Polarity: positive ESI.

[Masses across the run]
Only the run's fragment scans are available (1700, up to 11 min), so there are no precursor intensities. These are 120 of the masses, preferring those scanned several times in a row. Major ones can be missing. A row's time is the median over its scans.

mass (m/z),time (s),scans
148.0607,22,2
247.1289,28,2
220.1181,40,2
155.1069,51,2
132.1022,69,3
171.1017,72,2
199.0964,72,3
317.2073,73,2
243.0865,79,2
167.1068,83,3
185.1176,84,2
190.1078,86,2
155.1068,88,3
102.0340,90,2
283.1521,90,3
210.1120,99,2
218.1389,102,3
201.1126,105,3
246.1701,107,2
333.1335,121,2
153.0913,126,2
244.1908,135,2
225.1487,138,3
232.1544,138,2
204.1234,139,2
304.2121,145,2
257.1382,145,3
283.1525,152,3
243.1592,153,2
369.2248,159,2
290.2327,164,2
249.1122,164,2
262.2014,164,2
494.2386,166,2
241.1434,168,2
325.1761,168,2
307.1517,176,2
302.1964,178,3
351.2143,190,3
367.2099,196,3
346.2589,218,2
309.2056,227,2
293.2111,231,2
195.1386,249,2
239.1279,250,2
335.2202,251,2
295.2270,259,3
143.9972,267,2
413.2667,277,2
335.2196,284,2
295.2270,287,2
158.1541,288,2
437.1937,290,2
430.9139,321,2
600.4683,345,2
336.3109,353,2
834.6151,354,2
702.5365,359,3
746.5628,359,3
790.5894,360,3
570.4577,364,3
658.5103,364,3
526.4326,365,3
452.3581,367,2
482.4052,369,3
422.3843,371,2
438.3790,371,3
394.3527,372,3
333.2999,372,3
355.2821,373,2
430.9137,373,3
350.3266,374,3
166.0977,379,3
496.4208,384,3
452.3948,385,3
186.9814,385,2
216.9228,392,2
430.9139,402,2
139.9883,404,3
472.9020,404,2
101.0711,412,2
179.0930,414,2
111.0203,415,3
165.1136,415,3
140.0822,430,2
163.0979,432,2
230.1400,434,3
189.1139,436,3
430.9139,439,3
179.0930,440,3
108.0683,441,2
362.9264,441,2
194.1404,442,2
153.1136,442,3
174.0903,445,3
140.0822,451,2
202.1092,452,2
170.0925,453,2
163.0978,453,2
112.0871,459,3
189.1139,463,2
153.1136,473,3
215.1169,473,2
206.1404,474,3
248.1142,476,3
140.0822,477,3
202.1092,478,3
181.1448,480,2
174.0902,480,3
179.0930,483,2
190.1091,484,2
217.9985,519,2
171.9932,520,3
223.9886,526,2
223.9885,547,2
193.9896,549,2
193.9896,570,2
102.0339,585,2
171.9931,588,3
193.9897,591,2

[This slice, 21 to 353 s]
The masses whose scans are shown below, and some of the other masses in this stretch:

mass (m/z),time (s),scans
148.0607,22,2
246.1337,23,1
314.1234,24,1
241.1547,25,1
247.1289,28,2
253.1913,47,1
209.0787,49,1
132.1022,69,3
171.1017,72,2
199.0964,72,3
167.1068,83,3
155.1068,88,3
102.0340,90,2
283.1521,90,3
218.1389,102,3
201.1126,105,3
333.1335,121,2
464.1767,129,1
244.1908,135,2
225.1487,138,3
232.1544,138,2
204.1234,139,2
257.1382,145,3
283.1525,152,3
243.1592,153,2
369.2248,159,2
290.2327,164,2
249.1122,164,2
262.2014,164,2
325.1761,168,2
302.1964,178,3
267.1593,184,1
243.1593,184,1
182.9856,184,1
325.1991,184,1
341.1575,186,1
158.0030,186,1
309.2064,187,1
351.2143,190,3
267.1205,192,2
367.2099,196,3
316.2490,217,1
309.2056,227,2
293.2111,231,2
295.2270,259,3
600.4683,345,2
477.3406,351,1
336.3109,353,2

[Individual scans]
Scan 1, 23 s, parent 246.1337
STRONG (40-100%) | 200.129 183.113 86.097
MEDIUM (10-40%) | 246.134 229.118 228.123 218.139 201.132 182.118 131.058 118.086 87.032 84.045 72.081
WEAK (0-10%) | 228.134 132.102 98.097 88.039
Composition C11H20NO5+; not identified further. (p = 0.95). Class: Carboxylic acids and derivatives.
Peak formulas, by exact mass:
- 72.081 C4H10N+
- 84.045 C4H6NO+
- 86.097 C5H12N+
- 88.039 C3H6NO2+
- 98.097 C6H12N+
- 118.086 C5H12NO2+
- 132.102 C6H14NO2+
- 182.118 C10H16NO2+ (CH2O2 + H2O lost)
- 200.129 C10H18NO3+ (CH2O2 lost)
- 218.139 C10H20NO4+ (CO lost)
- 228.123 C11H18NO4+ (H2O lost)
- 246.134 C11H20NO5+ precursor

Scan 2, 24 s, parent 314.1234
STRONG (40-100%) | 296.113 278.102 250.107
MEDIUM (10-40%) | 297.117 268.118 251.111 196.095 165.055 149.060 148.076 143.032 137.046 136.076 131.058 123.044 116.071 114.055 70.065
C14H20NO7+; most likely C14H19NO7 as [M+H]+. No structure assigned. (p = 0.97).
Peak formulas, by exact mass:
- 70.065 C4H8N+
- 114.055 C5H8NO2+
- 116.071 C5H10NO2+
- 123.044 C7H7O2+
- 136.076 C8H10NO+
- 148.076 C9H10NO+
- 149.060 C9H9O2+
- 165.055 C9H9O3+
- 250.107 C13H16NO4+ (CH2O2 + H2O lost)
- 268.118 C13H18NO5+ (CH2O2 lost)
- 278.102 C14H16NO5+ (2 H2O lost)
- 296.113 C14H18NO6+ (H2O lost)

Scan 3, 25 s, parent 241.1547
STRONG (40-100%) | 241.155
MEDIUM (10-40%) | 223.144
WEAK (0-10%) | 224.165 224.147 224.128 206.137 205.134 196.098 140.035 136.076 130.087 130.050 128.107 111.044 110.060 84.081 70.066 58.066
Composition C12H21N2O3+; not identified further. (p = 0.94).
Peak formulas, by exact mass:
- 58.066 C3H8N+
- 70.066 C4H8N+
- 84.081 C5H10N+
- 110.060 C6H8NO+
- 111.044 C6H7O2+
- 128.107 C7H14NO+
- 130.050 C5H8NO3+
- 130.087 C6H12NO2+
- 136.076 C8H10NO+
- 140.035 C6H6NO3+
- 196.098 C10H14NO3+ (C2H7N lost)
- 205.134 C12H17N2O+ (2 H2O lost)
- 223.144 C12H19N2O2+ (H2O lost)
- 224.128 C12H18NO3+ (NH3 lost)
- 241.155 C12H21N2O3+ precursor

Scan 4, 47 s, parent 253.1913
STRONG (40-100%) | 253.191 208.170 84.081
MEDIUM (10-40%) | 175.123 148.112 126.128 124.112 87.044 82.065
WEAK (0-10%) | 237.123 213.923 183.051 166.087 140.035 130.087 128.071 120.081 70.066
Best ion formula, uncertain: C14H25N2O2+. (p = 0.81).
Peak formulas, by exact mass:
- 70.066 C4H8N+
- 82.065 C5H8N+
- 84.081 C5H10N+
- 87.044 C4H7O2+
- 120.081 C8H10N+
- 124.112 C8H14N+
- 126.128 C8H16N+
- 128.071 C6H10NO2+
- 130.087 C6H12NO2+
- 148.112 C10H14N+
- 166.087 C9H12NO2+ (C5H13N lost)
- 175.123 C11H15N2+
- 208.170 C13H22NO+ (CH3NO lost)
- 253.191 C14H25N2O2+ precursor

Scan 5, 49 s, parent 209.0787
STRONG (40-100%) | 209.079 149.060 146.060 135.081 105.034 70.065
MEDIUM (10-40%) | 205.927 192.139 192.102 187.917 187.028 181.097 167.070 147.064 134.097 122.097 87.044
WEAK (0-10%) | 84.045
Low-mass fragments fit 87.044 C4H7O2+, 84.045 C4H6NO+, 70.065 C4H8N+. Possible markers: 70.065 (proline immonium).

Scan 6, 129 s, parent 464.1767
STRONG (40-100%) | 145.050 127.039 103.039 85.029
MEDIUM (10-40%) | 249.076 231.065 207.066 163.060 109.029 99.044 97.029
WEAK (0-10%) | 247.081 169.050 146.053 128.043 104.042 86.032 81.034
Tentatively COc1cc(OC2OC(COC(=O)CC(C)(O)CC(=O)O)C(O)C(O)C2O)ccc1O or a related isomer (C19H26O12, [M+NH4]+). (p = 0.51).
Peak formulas, by exact mass:
- 81.034 C5H5O+
- 85.029 C4H5O2+
- 97.029 C5H5O2+
- 99.044 C5H7O2+
- 103.039 C4H7O3+
- 109.029 C6H5O2+
- 127.039 C6H7O3+
- 145.050 C6H9O4+
- 163.060 C6H11O5+
- 169.050 C8H9O4+
- 207.066 C11H11O4+
- 231.065 C13H11O4+
- 247.081 C10H15O7+
- 249.076 C13H13O5+
Possible structures for C19H26O12 [M+NH4]+ (probability):
- COc1cc(OC2OC(COC(=O)CC(C)(O)CC(=O)O)C(O)C(O)C2O)ccc1O (28%)
- not listed (72%)

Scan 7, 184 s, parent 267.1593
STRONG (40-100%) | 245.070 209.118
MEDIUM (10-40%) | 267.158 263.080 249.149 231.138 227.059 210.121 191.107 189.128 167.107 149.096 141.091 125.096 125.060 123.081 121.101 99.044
C15H23O4+; most likely C15H22O4 as [M+H]+. No structure assigned. (p = 0.80).
Peak formulas, by exact mass:
- 99.044 C5H7O2+
- 121.101 C9H13+
- 123.081 C8H11O+
- 125.060 C7H9O2+
- 125.096 C8H13O+
- 141.091 C8H13O2+
- 149.096 C10H13O+
- 167.107 C10H15O2+
- 189.128 C13H17O+ (C2H6O3 lost)
- 191.107 C12H15O2+ (C3H8O2 lost)
- 209.118 C12H17O3+ (C3H6O lost)
- 231.138 C15H19O2+ (2 H2O lost)
- 249.149 C15H21O3+ (H2O lost)
- 267.158 C15H23O4+ precursor

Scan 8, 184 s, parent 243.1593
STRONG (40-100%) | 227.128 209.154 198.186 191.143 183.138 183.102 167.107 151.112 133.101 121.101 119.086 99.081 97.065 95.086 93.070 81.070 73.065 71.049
C13H23O4+; most likely C13H22O4 as [M+H]+. No structure assigned. (p = 0.86).
Peak formulas, by exact mass:
- 71.049 C4H7O+
- 73.065 C4H9O+
- 81.070 C6H9+
- 93.070 C7H9+
- 95.086 C7H11+
- 97.065 C6H9O+
- 99.081 C6H11O+
- 119.086 C9H11+
- 121.101 C9H13+
- 133.101 C10H13+
- 151.112 C10H15O+ (C3H8O3 lost)
- 167.107 C10H15O2+ (C3H8O2 lost)
- 183.102 C10H15O3+ (C3H8O lost)
- 183.138 C11H19O2+ (C2H4O2 lost)
- 227.128 C12H19O4+ (CH4 lost)

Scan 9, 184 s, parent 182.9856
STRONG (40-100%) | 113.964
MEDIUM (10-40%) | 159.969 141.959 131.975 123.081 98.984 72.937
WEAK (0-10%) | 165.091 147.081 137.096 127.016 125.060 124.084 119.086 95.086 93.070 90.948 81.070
Probably not a sample metabolite as such: iron adduct ion, FeC5H7N2O2+. This scan alone may not settle the call. (p = 0.92)

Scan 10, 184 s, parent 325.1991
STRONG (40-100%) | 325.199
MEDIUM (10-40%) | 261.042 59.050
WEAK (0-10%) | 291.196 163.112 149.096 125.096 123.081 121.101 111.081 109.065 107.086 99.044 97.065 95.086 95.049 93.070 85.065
C16H30NaO5+; most likely C16H30O5 as [M+Na]+. No structure assigned. Another ion of the same compound would help confirm this. (p = 0.71).
Peak formulas, by exact mass:
- 59.050 C3H7O+
- 85.065 C5H9O+
- 93.070 C7H9+
- 95.049 C6H7O+
- 95.086 C7H11+
- 97.065 C6H9O+
- 99.044 C5H7O2+
- 107.086 C8H11+
- 109.065 C7H9O+
- 111.081 C7H11O+
- 121.101 C9H13+
- 123.081 C8H11O+
- 125.096 C8H13O+
- 149.096 C10H13O+
- 163.112 C11H15O+
- 325.199 C16H30NaO5+ precursor

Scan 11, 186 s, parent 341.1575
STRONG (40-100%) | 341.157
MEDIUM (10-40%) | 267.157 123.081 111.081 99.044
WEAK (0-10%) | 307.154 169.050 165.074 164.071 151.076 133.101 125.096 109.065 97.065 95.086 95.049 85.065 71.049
Best ion formula, uncertain: C15H26NaO7+. The call may need more than this one scan. (p = 0.61).
Peak formulas, by exact mass:
- 71.049 C4H7O+
- 85.065 C5H9O+
- 95.049 C6H7O+
- 95.086 C7H11+
- 97.065 C6H9O+
- 99.044 C5H7O2+
- 109.065 C7H9O+
- 111.081 C7H11O+
- 123.081 C8H11O+
- 125.096 C8H13O+
- 133.101 C10H13+
- 151.076 C9H11O2+
- 169.050 C8H9O4+
- 267.157 C13H24NaO4+ (C2H2O3 lost)
- 341.157 C15H26NaO7+ precursor

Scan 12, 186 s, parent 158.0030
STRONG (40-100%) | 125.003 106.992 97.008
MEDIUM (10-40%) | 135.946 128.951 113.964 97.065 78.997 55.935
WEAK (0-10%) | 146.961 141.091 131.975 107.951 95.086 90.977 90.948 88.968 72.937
No confident match or formula.

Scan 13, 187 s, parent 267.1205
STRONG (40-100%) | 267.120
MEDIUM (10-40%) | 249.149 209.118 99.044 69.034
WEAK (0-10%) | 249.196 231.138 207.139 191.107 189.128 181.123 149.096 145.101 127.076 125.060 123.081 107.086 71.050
C12H20NaO5+; most likely C12H20O5 as [M+Na]+. No structure assigned. (p = 0.85).
Peak formulas, by exact mass:
- 69.034 C4H5O+
- 71.050 C4H7O+
- 99.044 C5H7O2+
- 107.086 C8H11+
- 123.081 C8H11O+
- 125.060 C7H9O2+
- 127.076 C7H11O2+
- 145.101 C11H13+
- 149.096 C10H13O+
- 181.123 C11H17O2+ (CH3NaO3 lost)
- 191.107 C12H15O2+
- 209.118 C12H17O3+
- 267.120 C12H20NaO5+ precursor

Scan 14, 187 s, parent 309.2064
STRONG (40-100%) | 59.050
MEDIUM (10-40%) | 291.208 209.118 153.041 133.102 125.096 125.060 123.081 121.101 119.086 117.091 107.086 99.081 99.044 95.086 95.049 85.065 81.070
Best ion formula, uncertain: C18H29O4+. (p = 0.90).
Peak formulas, by exact mass:
- 59.050 C3H7O+
- 81.070 C6H9+
- 85.065 C5H9O+
- 95.049 C6H7O+
- 95.086 C7H11+
- 99.044 C5H7O2+
- 99.081 C6H11O+
- 107.086 C8H11+
- 117.091 C6H13O2+
- 119.086 C9H11+
- 121.101 C9H13+
- 123.081 C8H11O+
- 125.060 C7H9O2+
- 125.096 C8H13O+
- 133.102 C10H13+
- 209.118 C12H17O3+

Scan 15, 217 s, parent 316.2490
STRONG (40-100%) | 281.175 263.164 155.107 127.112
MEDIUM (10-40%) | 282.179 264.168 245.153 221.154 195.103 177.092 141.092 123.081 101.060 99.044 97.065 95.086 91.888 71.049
Best ion formula, uncertain: C17H34NO4+. Another ion of the same compound would help confirm this. (p = 0.85).
Peak formulas, by exact mass:
- 71.049 C4H7O+
- 95.086 C7H11+
- 97.065 C6H9O+
- 99.044 C5H7O2+
- 101.060 C5H9O2+
- 123.081 C8H11O+
- 127.112 C8H15O+
- 141.092 C8H13O2+
- 155.107 C9H15O2+
- 221.154 C14H21O2+

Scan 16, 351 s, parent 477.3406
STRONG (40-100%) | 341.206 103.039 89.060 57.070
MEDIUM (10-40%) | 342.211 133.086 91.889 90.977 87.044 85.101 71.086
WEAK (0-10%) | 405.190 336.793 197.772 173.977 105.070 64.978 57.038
Low-mass fragments fit 133.086 C6H13O3+, 105.070 C8H9+, 103.039 C4H7O3+, 89.060 C4H9O2+, 87.044 C4H7O2+, 85.101 C6H13+, 71.086 C5H11+, 57.070 C4H9+. Possible markers: 133.086 (polyethylene glycol unit), 89.060 (polyethylene glycol unit).

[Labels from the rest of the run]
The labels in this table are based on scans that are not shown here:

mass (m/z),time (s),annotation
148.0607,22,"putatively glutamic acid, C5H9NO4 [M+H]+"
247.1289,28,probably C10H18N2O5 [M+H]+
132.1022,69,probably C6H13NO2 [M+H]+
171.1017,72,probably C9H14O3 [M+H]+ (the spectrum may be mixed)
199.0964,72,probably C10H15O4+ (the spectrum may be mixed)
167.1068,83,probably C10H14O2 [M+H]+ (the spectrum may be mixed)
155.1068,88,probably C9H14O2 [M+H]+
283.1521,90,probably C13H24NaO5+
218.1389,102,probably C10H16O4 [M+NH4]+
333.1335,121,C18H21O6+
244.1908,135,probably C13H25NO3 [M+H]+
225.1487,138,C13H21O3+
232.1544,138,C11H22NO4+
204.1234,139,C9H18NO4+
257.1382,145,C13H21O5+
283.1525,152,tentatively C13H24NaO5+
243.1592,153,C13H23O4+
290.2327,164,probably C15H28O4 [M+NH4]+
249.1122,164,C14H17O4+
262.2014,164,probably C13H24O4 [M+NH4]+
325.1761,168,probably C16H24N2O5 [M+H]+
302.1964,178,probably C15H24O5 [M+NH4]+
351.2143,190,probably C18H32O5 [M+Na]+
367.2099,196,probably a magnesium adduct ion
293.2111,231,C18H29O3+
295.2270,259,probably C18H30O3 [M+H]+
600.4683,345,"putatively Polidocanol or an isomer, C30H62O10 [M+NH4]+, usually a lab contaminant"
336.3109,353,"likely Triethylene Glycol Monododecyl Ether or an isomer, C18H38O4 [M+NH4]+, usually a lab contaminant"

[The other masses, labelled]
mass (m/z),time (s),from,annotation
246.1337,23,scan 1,C11H20NO5+
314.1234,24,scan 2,probably C14H19NO7 [M+H]+
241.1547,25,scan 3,C12H21N2O3+
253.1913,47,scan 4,tentatively C14H25N2O2+
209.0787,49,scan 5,no label
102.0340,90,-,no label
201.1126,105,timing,probably [M+H]+ of the molecule that gives 218.1389 (C10H16O4)
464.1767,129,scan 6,"tentatively COc1cc(OC2OC(COC(=O)CC(C)(O)CC(=O)O)C(O)C(O)C2O)ccc1O or an isomer, C19H26O12 [M+NH4]+"
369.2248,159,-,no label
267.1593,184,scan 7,probably C15H22O4 [M+H]+
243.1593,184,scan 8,probably C13H22O4 [M+H]+
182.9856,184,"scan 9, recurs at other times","probably an iron adduct ion (perhaps background, or a peak's tail)"
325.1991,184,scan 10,probably C16H30O5 [M+Na]+
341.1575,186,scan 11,tentatively C15H26NaO7+
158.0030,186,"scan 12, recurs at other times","no label (perhaps background, or a peak's tail)"
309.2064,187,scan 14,tentatively C18H29O4+
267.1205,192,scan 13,probably C12H20O5 [M+Na]+
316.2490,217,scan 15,tentatively C17H34NO4+
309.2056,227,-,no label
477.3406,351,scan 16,no label

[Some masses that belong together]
- At 102 s, 2 masses probably come from one molecule, C10H16O4: 218.1389 [M+NH4]+ and 201.1126 [M+H]+.